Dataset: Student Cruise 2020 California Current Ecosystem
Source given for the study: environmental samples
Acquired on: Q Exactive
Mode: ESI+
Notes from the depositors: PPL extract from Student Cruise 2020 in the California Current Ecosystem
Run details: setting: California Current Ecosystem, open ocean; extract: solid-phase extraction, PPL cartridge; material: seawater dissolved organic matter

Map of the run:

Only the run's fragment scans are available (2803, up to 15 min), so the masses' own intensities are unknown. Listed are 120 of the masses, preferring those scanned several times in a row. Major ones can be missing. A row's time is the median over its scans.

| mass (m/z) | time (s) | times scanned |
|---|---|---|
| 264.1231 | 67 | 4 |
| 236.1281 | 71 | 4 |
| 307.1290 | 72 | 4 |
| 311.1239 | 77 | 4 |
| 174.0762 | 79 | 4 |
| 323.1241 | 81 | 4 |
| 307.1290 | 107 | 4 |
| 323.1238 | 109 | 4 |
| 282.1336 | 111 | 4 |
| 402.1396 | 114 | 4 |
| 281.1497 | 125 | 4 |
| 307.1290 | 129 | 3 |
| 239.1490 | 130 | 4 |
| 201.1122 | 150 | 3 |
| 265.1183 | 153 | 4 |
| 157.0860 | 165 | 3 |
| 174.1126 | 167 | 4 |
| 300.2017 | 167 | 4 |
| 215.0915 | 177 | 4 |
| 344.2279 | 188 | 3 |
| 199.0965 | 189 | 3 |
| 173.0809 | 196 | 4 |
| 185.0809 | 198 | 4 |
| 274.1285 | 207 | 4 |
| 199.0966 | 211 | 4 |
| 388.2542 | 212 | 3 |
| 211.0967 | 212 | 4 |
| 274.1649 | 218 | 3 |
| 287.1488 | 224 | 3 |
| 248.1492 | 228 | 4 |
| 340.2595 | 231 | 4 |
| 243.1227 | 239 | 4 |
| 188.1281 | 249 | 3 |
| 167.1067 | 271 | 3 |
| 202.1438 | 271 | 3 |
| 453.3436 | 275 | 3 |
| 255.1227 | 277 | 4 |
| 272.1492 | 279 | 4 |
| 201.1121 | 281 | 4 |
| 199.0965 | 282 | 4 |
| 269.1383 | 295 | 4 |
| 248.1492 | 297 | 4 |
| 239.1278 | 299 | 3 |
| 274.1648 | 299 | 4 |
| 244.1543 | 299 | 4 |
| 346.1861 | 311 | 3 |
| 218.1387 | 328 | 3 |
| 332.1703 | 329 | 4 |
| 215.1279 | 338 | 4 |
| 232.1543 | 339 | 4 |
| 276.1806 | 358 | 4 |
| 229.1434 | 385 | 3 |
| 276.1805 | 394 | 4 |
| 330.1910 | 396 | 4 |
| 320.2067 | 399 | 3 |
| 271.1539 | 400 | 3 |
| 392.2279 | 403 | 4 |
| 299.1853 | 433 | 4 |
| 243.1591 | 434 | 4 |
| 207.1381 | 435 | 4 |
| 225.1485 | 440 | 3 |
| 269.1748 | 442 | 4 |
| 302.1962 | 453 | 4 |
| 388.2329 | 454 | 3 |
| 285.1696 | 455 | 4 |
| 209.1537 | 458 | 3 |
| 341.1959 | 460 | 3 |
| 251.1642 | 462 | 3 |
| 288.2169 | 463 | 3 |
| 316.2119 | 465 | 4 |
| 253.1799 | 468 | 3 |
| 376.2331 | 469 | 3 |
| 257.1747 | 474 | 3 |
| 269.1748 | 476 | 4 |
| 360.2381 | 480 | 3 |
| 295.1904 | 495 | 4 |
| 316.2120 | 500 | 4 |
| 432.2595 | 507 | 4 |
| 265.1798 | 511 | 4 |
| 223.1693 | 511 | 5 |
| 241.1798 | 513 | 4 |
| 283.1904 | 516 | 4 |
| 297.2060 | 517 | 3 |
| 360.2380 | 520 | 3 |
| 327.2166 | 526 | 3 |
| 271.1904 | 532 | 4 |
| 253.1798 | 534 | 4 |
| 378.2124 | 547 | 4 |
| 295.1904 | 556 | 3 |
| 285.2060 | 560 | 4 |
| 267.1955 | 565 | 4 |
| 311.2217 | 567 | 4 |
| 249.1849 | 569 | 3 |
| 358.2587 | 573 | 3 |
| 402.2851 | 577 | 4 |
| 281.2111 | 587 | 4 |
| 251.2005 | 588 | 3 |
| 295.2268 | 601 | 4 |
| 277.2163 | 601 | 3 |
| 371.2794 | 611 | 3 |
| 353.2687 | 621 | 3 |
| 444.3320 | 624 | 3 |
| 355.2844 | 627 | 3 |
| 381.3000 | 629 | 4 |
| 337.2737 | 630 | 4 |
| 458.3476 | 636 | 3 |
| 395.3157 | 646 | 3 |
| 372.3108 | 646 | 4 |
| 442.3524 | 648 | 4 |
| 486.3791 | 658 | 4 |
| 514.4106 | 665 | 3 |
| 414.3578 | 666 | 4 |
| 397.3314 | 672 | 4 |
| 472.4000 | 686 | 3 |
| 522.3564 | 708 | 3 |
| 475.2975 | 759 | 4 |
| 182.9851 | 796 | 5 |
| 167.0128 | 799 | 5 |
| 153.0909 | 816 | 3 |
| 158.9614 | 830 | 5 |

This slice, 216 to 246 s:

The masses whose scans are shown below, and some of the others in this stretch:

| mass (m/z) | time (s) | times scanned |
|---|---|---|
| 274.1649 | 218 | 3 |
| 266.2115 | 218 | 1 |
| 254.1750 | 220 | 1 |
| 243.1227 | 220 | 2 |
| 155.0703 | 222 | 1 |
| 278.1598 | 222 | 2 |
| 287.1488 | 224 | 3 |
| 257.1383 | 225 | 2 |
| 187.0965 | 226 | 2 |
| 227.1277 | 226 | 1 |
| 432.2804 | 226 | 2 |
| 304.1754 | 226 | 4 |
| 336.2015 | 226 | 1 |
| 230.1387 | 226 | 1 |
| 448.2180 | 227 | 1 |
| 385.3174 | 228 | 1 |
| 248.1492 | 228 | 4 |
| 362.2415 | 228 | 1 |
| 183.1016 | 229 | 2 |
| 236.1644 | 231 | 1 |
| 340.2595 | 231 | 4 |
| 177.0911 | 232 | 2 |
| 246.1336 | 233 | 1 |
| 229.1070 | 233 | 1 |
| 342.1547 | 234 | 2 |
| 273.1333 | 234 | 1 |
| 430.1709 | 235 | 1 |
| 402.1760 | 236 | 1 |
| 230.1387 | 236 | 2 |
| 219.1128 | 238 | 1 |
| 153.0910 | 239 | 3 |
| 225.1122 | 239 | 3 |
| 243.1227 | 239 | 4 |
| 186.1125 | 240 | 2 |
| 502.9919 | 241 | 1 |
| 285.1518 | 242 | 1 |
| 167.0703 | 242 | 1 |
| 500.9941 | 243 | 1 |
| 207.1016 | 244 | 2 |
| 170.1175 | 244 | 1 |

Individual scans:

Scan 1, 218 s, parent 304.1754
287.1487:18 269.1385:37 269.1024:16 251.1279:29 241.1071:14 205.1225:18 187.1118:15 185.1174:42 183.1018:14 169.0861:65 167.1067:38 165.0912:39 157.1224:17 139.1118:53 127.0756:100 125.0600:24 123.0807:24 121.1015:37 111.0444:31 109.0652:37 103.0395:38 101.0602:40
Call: The ion is C14H26NO6+. (p = 1.00).
Peak assignments: m/z 287.1487 C14H23O6+ (NH3 lost); m/z 269.1385 C14H21O5+ (H2O + NH3 lost); m/z 251.1279 C14H19O4+ (2 H2O + NH3 lost); m/z 241.1071 C12H17O5+; m/z 205.1225 C13H17O2+; m/z 187.1118 C13H15O+; m/z 185.1174 C10H17O3+ (C4H9NO3 lost); m/z 183.1018 C10H15O3+ (C4H11NO3 lost); m/z 169.0861 C9H13O3+ (C5H13NO3 lost); m/z 167.1067 C10H15O2+ (C4H11NO4 lost); m/z 165.0912 C10H13O2+; m/z 157.1224 C9H17O2+ (C5H9NO4 lost); m/z 139.1118 C9H15O+ (C5H11NO5 lost); m/z 127.0756 C7H11O2+ (C7H15NO4 lost); m/z 125.0600 C7H9O2+ (C7H17NO4 lost); m/z 111.0444 C6H7O2+ (C8H19NO4 lost); m/z 109.0652 C7H9O+ (C7H17NO5 lost); m/z 103.0395 C4H7O3+; m/z 101.0602 C5H9O2+

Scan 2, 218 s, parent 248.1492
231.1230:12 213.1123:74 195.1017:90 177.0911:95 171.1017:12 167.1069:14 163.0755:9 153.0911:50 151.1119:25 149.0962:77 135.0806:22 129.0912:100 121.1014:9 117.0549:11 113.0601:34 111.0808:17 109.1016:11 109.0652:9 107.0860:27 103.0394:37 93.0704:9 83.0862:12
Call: Likely formula C11H18O5 ([M+NH4]+, ion C11H22NO5+). (p = 0.98).
Peak assignments: m/z 231.1230 C11H19O5+ (NH3 lost); m/z 213.1123 C11H17O4+ (H2O + NH3 lost); m/z 195.1017 C11H15O3+ (2 H2O + NH3 lost); m/z 177.0911 C11H13O2+; m/z 171.1017 C9H15O3+ (C2H7NO2 lost); m/z 167.1069 C10H15O2+; m/z 163.0755 C10H11O2+; m/z 153.0911 C9H13O2+; m/z 151.1119 C10H15O+; m/z 149.0962 C10H13O+; m/z 135.0806 C9H11O+; m/z 129.0912 C7H13O2+ (C4H9NO3 lost); m/z 117.0549 C5H9O3+ (C6H13NO2 lost); m/z 113.0601 C6H9O2+ (C5H13NO3 lost); m/z 111.0808 C7H11O+ (C4H11NO4 lost); m/z 109.1016 C8H13+ (C3H9NO5 lost); m/z 109.0652 C7H9O+; m/z 107.0860 C8H11+; m/z 103.0394 C4H7O3+ (C7H15NO2 lost); m/z 93.0704 C7H9+; m/z 83.0862 C6H11+ (C5H11NO5 lost)

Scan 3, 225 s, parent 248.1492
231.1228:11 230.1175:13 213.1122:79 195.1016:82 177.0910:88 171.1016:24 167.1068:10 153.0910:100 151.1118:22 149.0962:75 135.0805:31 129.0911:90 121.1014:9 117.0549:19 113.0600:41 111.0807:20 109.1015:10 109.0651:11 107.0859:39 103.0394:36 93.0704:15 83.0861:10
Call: Likely formula C11H18O5 ([M+NH4]+, ion C11H22NO5+). (p = 0.94).
Peak assignments: m/z 231.1228 C11H19O5+ (NH3 lost); m/z 213.1122 C11H17O4+ (H2O + NH3 lost); m/z 195.1016 C11H15O3+ (2 H2O + NH3 lost); m/z 177.0910 C11H13O2+; m/z 171.1016 C9H15O3+ (C2H7NO2 lost); m/z 167.1068 C10H15O2+; m/z 153.0910 C9H13O2+; m/z 151.1118 C10H15O+; m/z 149.0962 C10H13O+; m/z 135.0805 C9H11O+; m/z 129.0911 C7H13O2+ (C4H9NO3 lost); m/z 117.0549 C5H9O3+ (C6H13NO2 lost); m/z 113.0600 C6H9O2+ (C5H13NO3 lost); m/z 111.0807 C7H11O+ (C4H11NO4 lost); m/z 109.1015 C8H13+ (C3H9NO5 lost); m/z 109.0651 C7H9O+; m/z 107.0859 C8H11+; m/z 103.0394 C4H7O3+ (C7H15NO2 lost); m/z 93.0704 C7H9+; m/z 83.0861 C6H11+ (C5H11NO5 lost)

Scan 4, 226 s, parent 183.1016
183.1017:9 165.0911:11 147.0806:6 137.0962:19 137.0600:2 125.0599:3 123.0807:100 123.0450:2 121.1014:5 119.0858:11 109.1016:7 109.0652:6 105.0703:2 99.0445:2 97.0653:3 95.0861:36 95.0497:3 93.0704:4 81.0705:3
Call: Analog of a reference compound (COc1ccc(OC)c(CCN)c1); mass difference +0.9840, +O -HN. So [M+H]+ of C10H14O3. Treat the relationship as a lead only.
Peak assignments: m/z 183.1017 C10H15O3+ precursor; m/z 165.0911 C10H13O2+ (H2O lost); m/z 147.0806 C10H11O+ (2 H2O lost); m/z 125.0599 C7H9O2+ (C3H6O lost); m/z 123.0450 C7H7O2+ (C3H8O lost); m/z 119.0858 C9H11+ (CH2O2 + H2O lost); m/z 109.1016 C8H13+ (C2H2O3 lost); m/z 109.0652 C7H9O+ (C3H6O2 lost); m/z 105.0703 C8H9+ (C2H6O3 lost); m/z 97.0653 C6H9O+ (C4H6O2 lost); m/z 95.0861 C7H11+ (C3H4O3 lost); m/z 93.0704 C7H9+ (C3H6O3 lost); m/z 81.0705 C6H9+ (C4H6O3 lost)

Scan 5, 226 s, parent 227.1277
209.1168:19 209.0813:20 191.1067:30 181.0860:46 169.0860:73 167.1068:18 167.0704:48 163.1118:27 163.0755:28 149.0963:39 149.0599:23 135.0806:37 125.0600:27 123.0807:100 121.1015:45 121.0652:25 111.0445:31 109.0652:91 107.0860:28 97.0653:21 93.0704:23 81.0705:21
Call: The ion is C12H19O4+. (p = 1.00).
Peak assignments: m/z 191.1067 C12H15O2+ (2 H2O lost); m/z 181.0860 C10H13O3+ (C2H6O lost); m/z 169.0860 C9H13O3+ (C3H6O lost); m/z 167.1068 C10H15O2+ (C2H4O2 lost); m/z 167.0704 C9H11O3+ (C3H8O lost); m/z 163.1118 C11H15O+ (CH2O2 + H2O lost); m/z 163.0755 C10H11O2+; m/z 149.0963 C10H13O+ (C2H6O3 lost); m/z 149.0599 C9H9O2+; m/z 135.0806 C9H11O+ (C3H8O3 lost); m/z 125.0600 C7H9O2+ (C5H10O2 lost); m/z 121.0652 C8H9O+ (C4H10O3 lost); m/z 111.0445 C6H7O2+ (C6H12O2 lost); m/z 109.0652 C7H9O+ (C5H10O3 lost); m/z 107.0860 C8H11+ (C4H8O4 lost); m/z 97.0653 C6H9O+ (C6H10O3 lost); m/z 93.0704 C7H9+ (C5H10O4 lost); m/z 81.0705 C6H9+ (C6H10O4 lost)

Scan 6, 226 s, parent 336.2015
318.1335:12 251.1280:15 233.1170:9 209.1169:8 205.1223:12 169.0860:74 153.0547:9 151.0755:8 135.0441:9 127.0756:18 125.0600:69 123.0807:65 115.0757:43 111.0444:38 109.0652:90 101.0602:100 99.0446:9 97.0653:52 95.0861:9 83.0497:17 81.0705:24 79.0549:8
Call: Likely formula C15H26O7 ([M+NH4]+, ion C15H30NO7+). (p = 0.97).
Peak assignments: m/z 251.1280 C14H19O4+; m/z 233.1170 C14H17O3+; m/z 209.1169 C12H17O3+; m/z 205.1223 C13H17O2+; m/z 169.0860 C9H13O3+; m/z 153.0547 C8H9O3+; m/z 151.0755 C9H11O2+; m/z 135.0441 C8H7O2+; m/z 127.0756 C7H11O2+; m/z 125.0600 C7H9O2+; m/z 115.0757 C6H11O2+; m/z 111.0444 C6H7O2+; m/z 109.0652 C7H9O+; m/z 101.0602 C5H9O2+; m/z 99.0446 C5H7O2+; m/z 97.0653 C6H9O+; m/z 95.0861 C7H11+; m/z 83.0497 C5H7O+; m/z 81.0705 C6H9+; m/z 79.0549 C6H7+

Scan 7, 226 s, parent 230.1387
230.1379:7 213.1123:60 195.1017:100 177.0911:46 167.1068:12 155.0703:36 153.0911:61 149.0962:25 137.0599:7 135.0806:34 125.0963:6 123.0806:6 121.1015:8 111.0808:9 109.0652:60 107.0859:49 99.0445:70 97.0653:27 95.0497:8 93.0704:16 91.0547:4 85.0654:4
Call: The ion is C11H20NO4+. (p = 1.00). Likely class: Lactones.
Peak assignments: m/z 230.1379 C11H20NO4+ precursor; m/z 213.1123 C11H17O4+ (NH3 lost); m/z 195.1017 C11H15O3+ (H2O + NH3 lost); m/z 177.0911 C11H13O2+ (2 H2O + NH3 lost); m/z 167.1068 C10H15O2+ (CH5NO2 lost); m/z 155.0703 C8H11O3+ (C3H9NO lost); m/z 153.0911 C9H13O2+ (C2H7NO2 lost); m/z 149.0962 C10H13O+; m/z 137.0599 C8H9O2+; m/z 135.0806 C9H11O+; m/z 111.0808 C7H11O+ (C4H9NO3 lost); m/z 109.0652 C7H9O+ (C4H11NO3 lost); m/z 107.0859 C8H11+ (C3H9NO4 lost); m/z 99.0445 C5H7O2+ (C6H13NO2 lost); m/z 97.0653 C6H9O+ (C5H11NO3 lost); m/z 95.0497 C6H7O+ (C5H13NO3 lost); m/z 93.0704 C7H9+ (C4H11NO4 lost)

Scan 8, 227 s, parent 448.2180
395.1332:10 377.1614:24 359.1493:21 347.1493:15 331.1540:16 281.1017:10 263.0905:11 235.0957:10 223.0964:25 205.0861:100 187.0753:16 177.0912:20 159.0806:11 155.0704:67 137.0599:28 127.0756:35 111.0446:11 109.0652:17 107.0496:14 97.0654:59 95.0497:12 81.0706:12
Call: Likely formula C20H30O10 ([M+NH4]+, ion C20H34NO10+). (p = 0.97).
Peak assignments: m/z 377.1614 C20H25O7+; m/z 359.1493 C20H23O6+; m/z 347.1493 C19H23O6+; m/z 331.1540 C19H23O5+; m/z 223.0964 C12H15O4+; m/z 205.0861 C12H13O3+; m/z 187.0753 C12H11O2+; m/z 177.0912 C11H13O2+; m/z 159.0806 C11H11O+; m/z 155.0704 C8H11O3+; m/z 137.0599 C8H9O2+; m/z 127.0756 C7H11O2+; m/z 111.0446 C6H7O2+; m/z 109.0652 C7H9O+; m/z 107.0496 C7H7O+; m/z 97.0654 C6H9O+; m/z 95.0497 C6H7O+; m/z 81.0706 C6H9+

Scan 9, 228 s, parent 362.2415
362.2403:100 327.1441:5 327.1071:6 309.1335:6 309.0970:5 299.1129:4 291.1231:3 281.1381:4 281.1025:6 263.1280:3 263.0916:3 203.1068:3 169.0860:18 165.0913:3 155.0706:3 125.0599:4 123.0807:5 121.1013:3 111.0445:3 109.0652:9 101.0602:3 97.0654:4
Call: Low-mass fragments fit 155.0706 C8H11O3+, 125.0599 C7H9O2+, 111.0445 C6H7O2+, 109.0652 C7H9O+, 101.0602 C5H9O2+, 97.0654 C6H9O+. No confident formula. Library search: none.

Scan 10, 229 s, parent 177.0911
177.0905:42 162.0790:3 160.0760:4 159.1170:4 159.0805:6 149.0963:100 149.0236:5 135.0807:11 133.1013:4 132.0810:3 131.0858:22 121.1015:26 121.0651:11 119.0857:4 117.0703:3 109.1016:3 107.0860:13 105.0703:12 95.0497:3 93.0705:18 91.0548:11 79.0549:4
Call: The ion is C11H13O2+. (p = 1.00).
Peak assignments: m/z 177.0905 C11H13O2+ precursor; m/z 159.0805 C11H11O+ (H2O lost); m/z 149.0963 C10H13O+ (CO lost); m/z 135.0807 C9H11O+ (C2H2O lost); m/z 131.0858 C10H11+ (CH2O2 lost); m/z 121.0651 C8H9O+ (C3H4O lost); m/z 119.0857 C9H11+ (C2H2O2 lost); m/z 107.0860 C8H11+ (C3H2O2 lost); m/z 105.0703 C8H9+ (C3H4O2 lost); m/z 93.0705 C7H9+ (C4H4O2 lost); m/z 91.0548 C7H7+ (C4H6O2 lost); m/z 79.0549 C6H7+ (C5H6O2 lost)

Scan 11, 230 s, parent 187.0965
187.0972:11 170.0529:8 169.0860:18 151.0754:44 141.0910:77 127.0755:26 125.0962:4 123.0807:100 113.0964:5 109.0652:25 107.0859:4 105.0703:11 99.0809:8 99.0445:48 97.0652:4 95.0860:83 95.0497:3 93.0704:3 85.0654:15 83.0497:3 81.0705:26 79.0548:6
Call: The ion is C9H15O4+. This scan alone may not settle the call. (p = 0.98).
Peak assignments: m/z 187.0972 C9H15O4+ precursor; m/z 169.0860 C9H13O3+ (H2O lost); m/z 151.0754 C9H11O2+ (2 H2O lost); m/z 141.0910 C8H13O2+ (CH2O2 lost); m/z 127.0755 C7H11O2+ (C2H4O2 lost); m/z 113.0964 C7H13O+ (C2H2O3 lost); m/z 109.0652 C7H9O+ (C2H6O3 lost); m/z 105.0703 C8H9+; m/z 99.0809 C6H11O+ (C3H4O3 lost); m/z 99.0445 C5H7O2+ (C4H8O2 lost); m/z 95.0860 C7H11+ (C2H4O4 lost); m/z 85.0654 C5H9O+ (C4H6O3 lost); m/z 81.0705 C6H9+ (C3H6O4 lost); m/z 79.0548 C6H7+ (C3H8O4 lost)

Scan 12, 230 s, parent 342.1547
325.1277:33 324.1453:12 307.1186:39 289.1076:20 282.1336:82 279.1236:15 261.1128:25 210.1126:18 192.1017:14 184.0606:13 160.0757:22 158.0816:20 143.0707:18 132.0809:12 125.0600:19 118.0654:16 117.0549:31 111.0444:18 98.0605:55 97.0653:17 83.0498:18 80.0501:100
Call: The ion is C16H24NO7+. (p = 0.99).
Peak assignments: m/z 324.1453 C16H22NO6+ (H2O lost); m/z 307.1186 C16H19O6+ (H2O + NH3 lost); m/z 289.1076 C16H17O5+ (2 H2O + NH3 lost); m/z 282.1336 C14H20NO5+ (C2H4O2 lost); m/z 279.1236 C15H19O5+ (CH5NO2 lost); m/z 261.1128 C15H17O4+; m/z 210.1126 C11H16NO3+ (C5H8O4 lost); m/z 192.1017 C11H14NO2+ (C5H10O5 lost); m/z 184.0606 C8H10NO4+ (C8H14O3 lost); m/z 160.0757 C10H10NO+ (C6H14O6 lost); m/z 158.0816 C7H12NO3+ (C9H12O4 lost); m/z 143.0707 C7H11O3+ (C9H13NO4 lost); m/z 132.0809 C9H10N+; m/z 125.0600 C7H9O2+; m/z 118.0654 C8H8N+; m/z 117.0549 C5H9O3+; m/z 111.0444 C6H7O2+; m/z 98.0605 C5H8NO+; m/z 97.0653 C6H9O+; m/z 83.0498 C5H7O+; m/z 80.0501 C5H6N+

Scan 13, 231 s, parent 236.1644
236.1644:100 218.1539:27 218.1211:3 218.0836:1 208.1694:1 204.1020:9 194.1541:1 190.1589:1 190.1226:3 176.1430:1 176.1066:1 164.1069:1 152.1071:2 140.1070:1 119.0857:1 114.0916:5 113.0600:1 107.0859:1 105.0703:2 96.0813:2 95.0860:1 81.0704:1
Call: The ion is C14H22NO2+. (p = 1.00).
Peak assignments: m/z 236.1644 C14H22NO2+ precursor; m/z 218.1539 C14H20NO+ (H2O lost); m/z 208.1694 C13H22NO+ (CO lost); m/z 194.1541 C12H20NO+ (C2H2O lost); m/z 190.1589 C13H20N+ (CH2O2 lost); m/z 190.1226 C12H16NO+ (C2H6O lost); m/z 176.1066 C11H14NO+ (C3H8O lost); m/z 152.1071 C9H14NO+ (C5H8O lost); m/z 140.1070 C8H14NO+ (C6H8O lost); m/z 114.0916 C6H12NO+ (C8H10O lost); m/z 113.0600 C6H9O2+ (C8H13N lost); m/z 107.0859 C8H11+ (C6H11NO2 lost); m/z 105.0703 C8H9+ (C6H13NO2 lost); m/z 96.0813 C6H10N+ (C8H12O2 lost); m/z 95.0860 C7H11+ (C7H11NO2 lost)

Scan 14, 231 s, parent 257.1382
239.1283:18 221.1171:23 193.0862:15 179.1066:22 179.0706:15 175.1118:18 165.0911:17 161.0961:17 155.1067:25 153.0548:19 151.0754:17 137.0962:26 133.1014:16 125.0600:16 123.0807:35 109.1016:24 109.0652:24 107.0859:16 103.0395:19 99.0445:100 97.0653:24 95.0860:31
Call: The ion is C13H21O5+. (p = 0.96).
Peak assignments: m/z 239.1283 C13H19O4+ (H2O lost); m/z 221.1171 C13H17O3+ (2 H2O lost); m/z 193.0862 C11H13O3+; m/z 179.1066 C11H15O2+ (C2H6O3 lost); m/z 179.0706 C10H11O3+; m/z 175.1118 C12H15O+; m/z 165.0911 C10H13O2+ (C3H8O3 lost); m/z 161.0961 C11H13O+; m/z 155.1067 C9H15O2+ (C4H6O3 lost); m/z 153.0548 C8H9O3+ (C5H12O2 lost); m/z 151.0754 C9H11O2+ (C4H10O3 lost); m/z 125.0600 C7H9O2+ (C6H12O3 lost); m/z 109.1016 C8H13+ (C5H8O5 lost); m/z 109.0652 C7H9O+ (C6H12O4 lost); m/z 107.0859 C8H11+ (C5H10O5 lost); m/z 103.0395 C4H7O3+ (C9H14O2 lost); m/z 99.0445 C5H7O2+ (C8H14O3 lost); m/z 97.0653 C6H9O+ (C7H12O4 lost); m/z 95.0860 C7H11+ (C6H10O5 lost)

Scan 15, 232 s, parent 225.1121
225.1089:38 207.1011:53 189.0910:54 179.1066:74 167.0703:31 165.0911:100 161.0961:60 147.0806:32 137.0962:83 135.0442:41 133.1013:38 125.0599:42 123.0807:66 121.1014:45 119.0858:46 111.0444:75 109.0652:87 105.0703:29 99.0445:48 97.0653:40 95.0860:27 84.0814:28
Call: Level 4: C12H17O4+.
Peak assignments: m/z 189.0910 C12H13O2+ (2 H2O lost); m/z 179.1066 C11H15O2+ (CH2O2 lost); m/z 167.0703 C9H11O3+ (C3H6O lost); m/z 165.0911 C10H13O2+ (C2H4O2 lost); m/z 161.0961 C11H13O+ (CH2O2 + H2O lost); m/z 147.0806 C10H11O+ (C2H6O3 lost); m/z 135.0442 C8H7O2+ (C4H10O2 lost); m/z 125.0599 C7H9O2+ (C5H8O2 lost); m/z 119.0858 C9H11+ (C3H6O4 lost); m/z 111.0444 C6H7O2+ (C6H10O2 lost); m/z 109.0652 C7H9O+ (C5H8O3 lost); m/z 105.0703 C8H9+ (C4H8O4 lost); m/z 99.0445 C5H7O2+ (C7H10O2 lost); m/z 97.0653 C6H9O+ (C6H8O3 lost); m/z 95.0860 C7H11+ (C5H6O4 lost)

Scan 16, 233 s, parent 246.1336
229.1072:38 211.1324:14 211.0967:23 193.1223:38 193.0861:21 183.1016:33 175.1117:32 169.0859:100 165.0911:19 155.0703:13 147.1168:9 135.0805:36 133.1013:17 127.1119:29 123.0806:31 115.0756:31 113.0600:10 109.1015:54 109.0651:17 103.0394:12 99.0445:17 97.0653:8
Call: Likely formula C11H16O5 ([M+NH4]+, ion C11H20NO5+). (p = 0.94).
Peak assignments: m/z 229.1072 C11H17O5+ (NH3 lost); m/z 211.0967 C11H15O4+ (H2O + NH3 lost); m/z 193.0861 C11H13O3+ (2 H2O + NH3 lost); m/z 183.1016 C10H15O3+ (CH5NO2 lost); m/z 169.0859 C9H13O3+ (C2H7NO2 lost); m/z 165.0911 C10H13O2+; m/z 155.0703 C8H11O3+ (C3H9NO2 lost); m/z 135.0805 C9H11O+; m/z 127.1119 C8H15O+ (C3H5NO4 lost); m/z 115.0756 C6H11O2+ (C5H9NO3 lost); m/z 113.0600 C6H9O2+ (C5H11NO3 lost); m/z 109.1015 C8H13+ (C3H7NO5 lost); m/z 109.0651 C7H9O+ (C4H11NO4 lost); m/z 103.0394 C4H7O3+ (C7H13NO2 lost); m/z 99.0445 C5H7O2+ (C6H13NO3 lost); m/z 97.0653 C6H9O+ (C5H11NO4 lost)

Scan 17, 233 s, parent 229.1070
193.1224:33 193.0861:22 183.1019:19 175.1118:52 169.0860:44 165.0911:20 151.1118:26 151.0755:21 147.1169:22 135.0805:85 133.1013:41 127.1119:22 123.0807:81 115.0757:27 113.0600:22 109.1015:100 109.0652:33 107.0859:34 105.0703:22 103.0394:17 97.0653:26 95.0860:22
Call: Appears at about the same time as scan 16, and together they fit one molecule, C11H16O5, as [M+NH4]+ there and [M+H]+ here. So this ion is probably C11H17O5+.
Peak assignments: m/z 193.0861 C11H13O3+ (2 H2O lost); m/z 183.1019 C10H15O3+ (CH2O2 lost); m/z 169.0860 C9H13O3+ (C2H4O2 lost); m/z 165.0911 C10H13O2+ (CH2O2 + H2O lost); m/z 151.1118 C10H15O+ (CH2O4 lost); m/z 151.0755 C9H11O2+ (C2H6O3 lost); m/z 135.0805 C9H11O+ (C2H6O4 lost); m/z 127.1119 C8H15O+ (C3H2O4 lost); m/z 115.0757 C6H11O2+ (C5H6O3 lost); m/z 113.0600 C6H9O2+ (C5H8O3 lost); m/z 109.1015 C8H13+ (C3H4O5 lost); m/z 109.0652 C7H9O+ (C4H8O4 lost); m/z 107.0859 C8H11+ (C3H6O5 lost); m/z 105.0703 C8H9+ (C3H8O5 lost); m/z 103.0394 C4H7O3+ (C7H10O2 lost); m/z 97.0653 C6H9O+ (C5H8O4 lost); m/z 95.0860 C7H11+ (C4H6O5 lost)

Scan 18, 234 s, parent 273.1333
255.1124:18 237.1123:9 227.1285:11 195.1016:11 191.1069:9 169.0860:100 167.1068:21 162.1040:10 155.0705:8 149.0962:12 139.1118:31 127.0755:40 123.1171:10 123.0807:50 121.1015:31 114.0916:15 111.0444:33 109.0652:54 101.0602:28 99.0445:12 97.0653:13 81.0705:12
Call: Likely formula C13H20O6 ([M+H]+, ion C13H21O6+). (p = 0.89).
Peak assignments: m/z 237.1123 C13H17O4+ (2 H2O lost); m/z 227.1285 C12H19O4+ (CH2O2 lost); m/z 195.1016 C11H15O3+ (C2H6O3 lost); m/z 191.1069 C12H15O2+; m/z 169.0860 C9H13O3+ (C4H8O3 lost); m/z 167.1068 C10H15O2+ (C3H6O4 lost); m/z 155.0705 C8H11O3+ (C5H10O3 lost); m/z 149.0962 C10H13O+ (C3H8O5 lost); m/z 139.1118 C9H15O+ (C4H6O5 lost); m/z 127.0755 C7H11O2+ (C6H10O4 lost); m/z 111.0444 C6H7O2+ (C7H14O4 lost); m/z 109.0652 C7H9O+ (C6H12O5 lost); m/z 101.0602 C5H9O2+ (C8H12O4 lost); m/z 99.0445 C5H7O2+ (C8H14O4 lost); m/z 97.0653 C6H9O+ (C7H12O5 lost); m/z 81.0705 C6H9+ (C7H12O6 lost)

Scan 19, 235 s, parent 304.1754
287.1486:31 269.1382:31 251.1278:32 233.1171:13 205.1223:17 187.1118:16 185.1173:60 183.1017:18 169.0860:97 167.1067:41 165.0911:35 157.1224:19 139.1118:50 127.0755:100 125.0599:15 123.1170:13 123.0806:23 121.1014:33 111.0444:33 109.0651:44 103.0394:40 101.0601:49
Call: The ion is C14H26NO6+. (p = 1.00).
Peak assignments: m/z 269.1382 C14H21O5+ (H2O + NH3 lost); m/z 251.1278 C14H19O4+ (2 H2O + NH3 lost); m/z 233.1171 C14H17O3+; m/z 205.1223 C13H17O2+; m/z 187.1118 C13H15O+; m/z 185.1173 C10H17O3+ (C4H9NO3 lost); m/z 183.1017 C10H15O3+ (C4H11NO3 lost); m/z 169.0860 C9H13O3+ (C5H13NO3 lost); m/z 167.1067 C10H15O2+ (C4H11NO4 lost); m/z 165.0911 C10H13O2+; m/z 157.1224 C9H17O2+ (C5H9NO4 lost); m/z 139.1118 C9H15O+ (C5H11NO5 lost); m/z 127.0755 C7H11O2+ (C7H15NO4 lost); m/z 125.0599 C7H9O2+ (C7H17NO4 lost); m/z 111.0444 C6H7O2+ (C8H19NO4 lost); m/z 109.0651 C7H9O+ (C7H17NO5 lost); m/z 103.0394 C4H7O3+; m/z 101.0601 C5H9O2+

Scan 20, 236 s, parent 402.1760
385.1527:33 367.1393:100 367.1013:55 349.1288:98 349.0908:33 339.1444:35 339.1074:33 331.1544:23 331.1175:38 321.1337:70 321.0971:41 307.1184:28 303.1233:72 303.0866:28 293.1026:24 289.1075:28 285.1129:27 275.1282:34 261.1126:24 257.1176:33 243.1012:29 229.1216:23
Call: Likely formula C18H24O9 ([M+NH4]+, ion C18H28NO9+). (p = 0.99).
Peak assignments: m/z 367.1393 C18H23O8+ (H2O + NH3 lost); m/z 349.1288 C18H21O7+ (2 H2O + NH3 lost); m/z 339.1444 C17H23O7+ (CH5NO2 lost); m/z 321.1337 C17H21O6+; m/z 321.0971 C16H17O7+; m/z 307.1184 C16H19O6+; m/z 303.1233 C17H19O5+; m/z 303.0866 C16H15O6+; m/z 293.1026 C15H17O6+; m/z 289.1075 C16H17O5+; m/z 285.1129 C17H17O4+; m/z 275.1282 C16H19O4+; m/z 261.1126 C15H17O4+; m/z 257.1176 C16H17O3+

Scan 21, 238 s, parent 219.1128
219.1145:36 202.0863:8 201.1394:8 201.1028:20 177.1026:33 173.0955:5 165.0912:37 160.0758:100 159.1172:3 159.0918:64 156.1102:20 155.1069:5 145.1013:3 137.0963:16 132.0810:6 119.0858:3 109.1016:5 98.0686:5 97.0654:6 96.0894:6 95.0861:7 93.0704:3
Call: Likely formula C12H14N2O2 ([M+H]+, ion C12H15N2O2+). (p = 0.94). Likely class: Indoles and derivatives.
Possible structures for C12H14N2O2 [M+H]+ (probability): 0.22 N-Acetylserotonin, CC(=O)NCCc1c[nH]c2ccc(O)cc12; 0.05 CC(=O)N1c2ccccc2C2(O)CCNC12; 0.05 N-[2-(2-oxo-1,3-dihydroindol-3-yl)ethyl]acetamide, CC(=O)NCCC1C(=O)Nc2ccccc21; 0.04 3a-acetoxyl-1,2,3,3a,8,8a-hexahydropyrrolo-[2,3-b]indol, CC(=O)OC12CCNC1Nc1ccccc12; 0.64 something else
Peak assignments: m/z 219.1145 C12H15N2O2+ precursor; m/z 202.0863 C12H12NO2+ (NH3 lost); m/z 201.1028 C12H13N2O+ (H2O lost); m/z 177.1026 C10H13N2O+ (C2H2O lost); m/z 165.0912 C10H13O2+ (C2H2N2 lost); m/z 160.0758 C10H10NO+ (C2H5NO lost); m/z 159.0918 C10H11N2+ (C2H4O2 lost); m/z 132.0810 C9H10N+ (C3H5NO2 lost); m/z 109.1016 C8H13+ (C4H2N2O2 lost); m/z 97.0654 C6H9O+ (C6H6N2O lost); m/z 95.0861 C7H11+ (C5H4N2O2 lost)

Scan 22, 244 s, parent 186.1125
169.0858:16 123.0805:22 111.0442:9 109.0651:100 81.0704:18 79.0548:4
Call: Likely formula C9H12O3 ([M+NH4]+, ion C9H16NO3+). (p = 0.96).
Possible structures for C9H12O3 [M+NH4]+ (probability): 0.08 3-methyl-2-(3-oxobutyl)-2H-furan-5-one, CC(=O)CCC1OC(=O)C=C1C; 0.03 3,5-dimethyl-5-(2-oxopropyl)furan-2-one, CC(=O)CC1(C)C=C(C)C(=O)O1; 0.89 something else
Peak assignments: m/z 169.0858 C9H13O3+ (NH3 lost); m/z 111.0442 C6H7O2+ (C3H9NO lost); m/z 109.0651 C7H9O+ (C2H7NO2 lost); m/z 81.0704 C6H9+ (C3H7NO3 lost)

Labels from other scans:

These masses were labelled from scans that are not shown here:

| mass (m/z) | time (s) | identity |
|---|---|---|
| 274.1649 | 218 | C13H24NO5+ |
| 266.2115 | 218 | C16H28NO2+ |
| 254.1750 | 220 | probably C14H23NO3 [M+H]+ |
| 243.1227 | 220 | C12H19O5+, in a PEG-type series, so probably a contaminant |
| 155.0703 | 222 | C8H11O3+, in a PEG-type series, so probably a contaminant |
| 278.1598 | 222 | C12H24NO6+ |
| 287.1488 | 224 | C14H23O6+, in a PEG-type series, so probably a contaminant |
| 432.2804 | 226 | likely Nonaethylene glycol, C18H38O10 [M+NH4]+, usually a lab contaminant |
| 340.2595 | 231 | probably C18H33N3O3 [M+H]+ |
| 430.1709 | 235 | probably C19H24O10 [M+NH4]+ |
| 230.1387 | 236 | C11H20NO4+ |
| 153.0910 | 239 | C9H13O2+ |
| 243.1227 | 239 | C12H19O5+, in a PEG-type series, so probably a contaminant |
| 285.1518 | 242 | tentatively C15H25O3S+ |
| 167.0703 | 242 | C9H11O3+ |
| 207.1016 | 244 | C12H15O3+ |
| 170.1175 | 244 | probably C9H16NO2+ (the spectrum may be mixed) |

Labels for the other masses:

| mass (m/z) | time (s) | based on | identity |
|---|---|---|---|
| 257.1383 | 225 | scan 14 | C13H21O5+ |
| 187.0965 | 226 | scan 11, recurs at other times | probably C9H15O4+ (perhaps background, or a peak's tail) |
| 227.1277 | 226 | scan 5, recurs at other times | C12H19O4+ (perhaps background, or a peak's tail) |
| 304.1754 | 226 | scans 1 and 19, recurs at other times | C14H26NO6+ (perhaps background, or a peak's tail) |
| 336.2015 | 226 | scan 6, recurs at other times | probably C15H26O7 [M+NH4]+ (perhaps background, or a peak's tail) |
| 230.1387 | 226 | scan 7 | C11H20NO4+ |
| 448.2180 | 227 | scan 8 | probably C20H30O10 [M+NH4]+ |
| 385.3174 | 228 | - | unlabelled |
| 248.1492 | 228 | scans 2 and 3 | probably C11H18O5 [M+NH4]+ |
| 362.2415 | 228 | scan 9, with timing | probably [M+Na]+ of the molecule that gives 340.2595 (C18H33N3O3) |
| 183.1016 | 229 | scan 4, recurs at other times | probably C10H14O3 [M+H]+ (perhaps background, or a peak's tail) |
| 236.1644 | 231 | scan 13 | C14H22NO2+ |
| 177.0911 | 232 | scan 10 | C11H13O2+ |
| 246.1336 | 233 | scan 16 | probably C11H16O5 [M+NH4]+ |
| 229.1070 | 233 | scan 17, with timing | probably [M+H]+ of the molecule that gives 246.1336 (C11H16O5) |
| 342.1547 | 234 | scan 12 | C16H24NO7+ |
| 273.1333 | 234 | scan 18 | probably C13H20O6 [M+H]+ |
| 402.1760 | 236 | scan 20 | probably C18H24O9 [M+NH4]+ |
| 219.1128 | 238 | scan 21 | probably C12H14N2O2 [M+H]+ |
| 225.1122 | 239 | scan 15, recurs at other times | C12H17O4+ (perhaps background, or a peak's tail) |
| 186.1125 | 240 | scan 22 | probably C9H12O3 [M+NH4]+ |
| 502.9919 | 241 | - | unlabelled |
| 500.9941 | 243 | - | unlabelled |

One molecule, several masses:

- At 231 s, 2 masses probably come from one molecule, C18H33N3O3: 340.2595 [M+H]+ and 362.2415 [M+Na]+.
- At 233 s, 2 masses probably come from one molecule, C11H16O5: 246.1336 [M+NH4]+ and 229.1070 [M+H]+.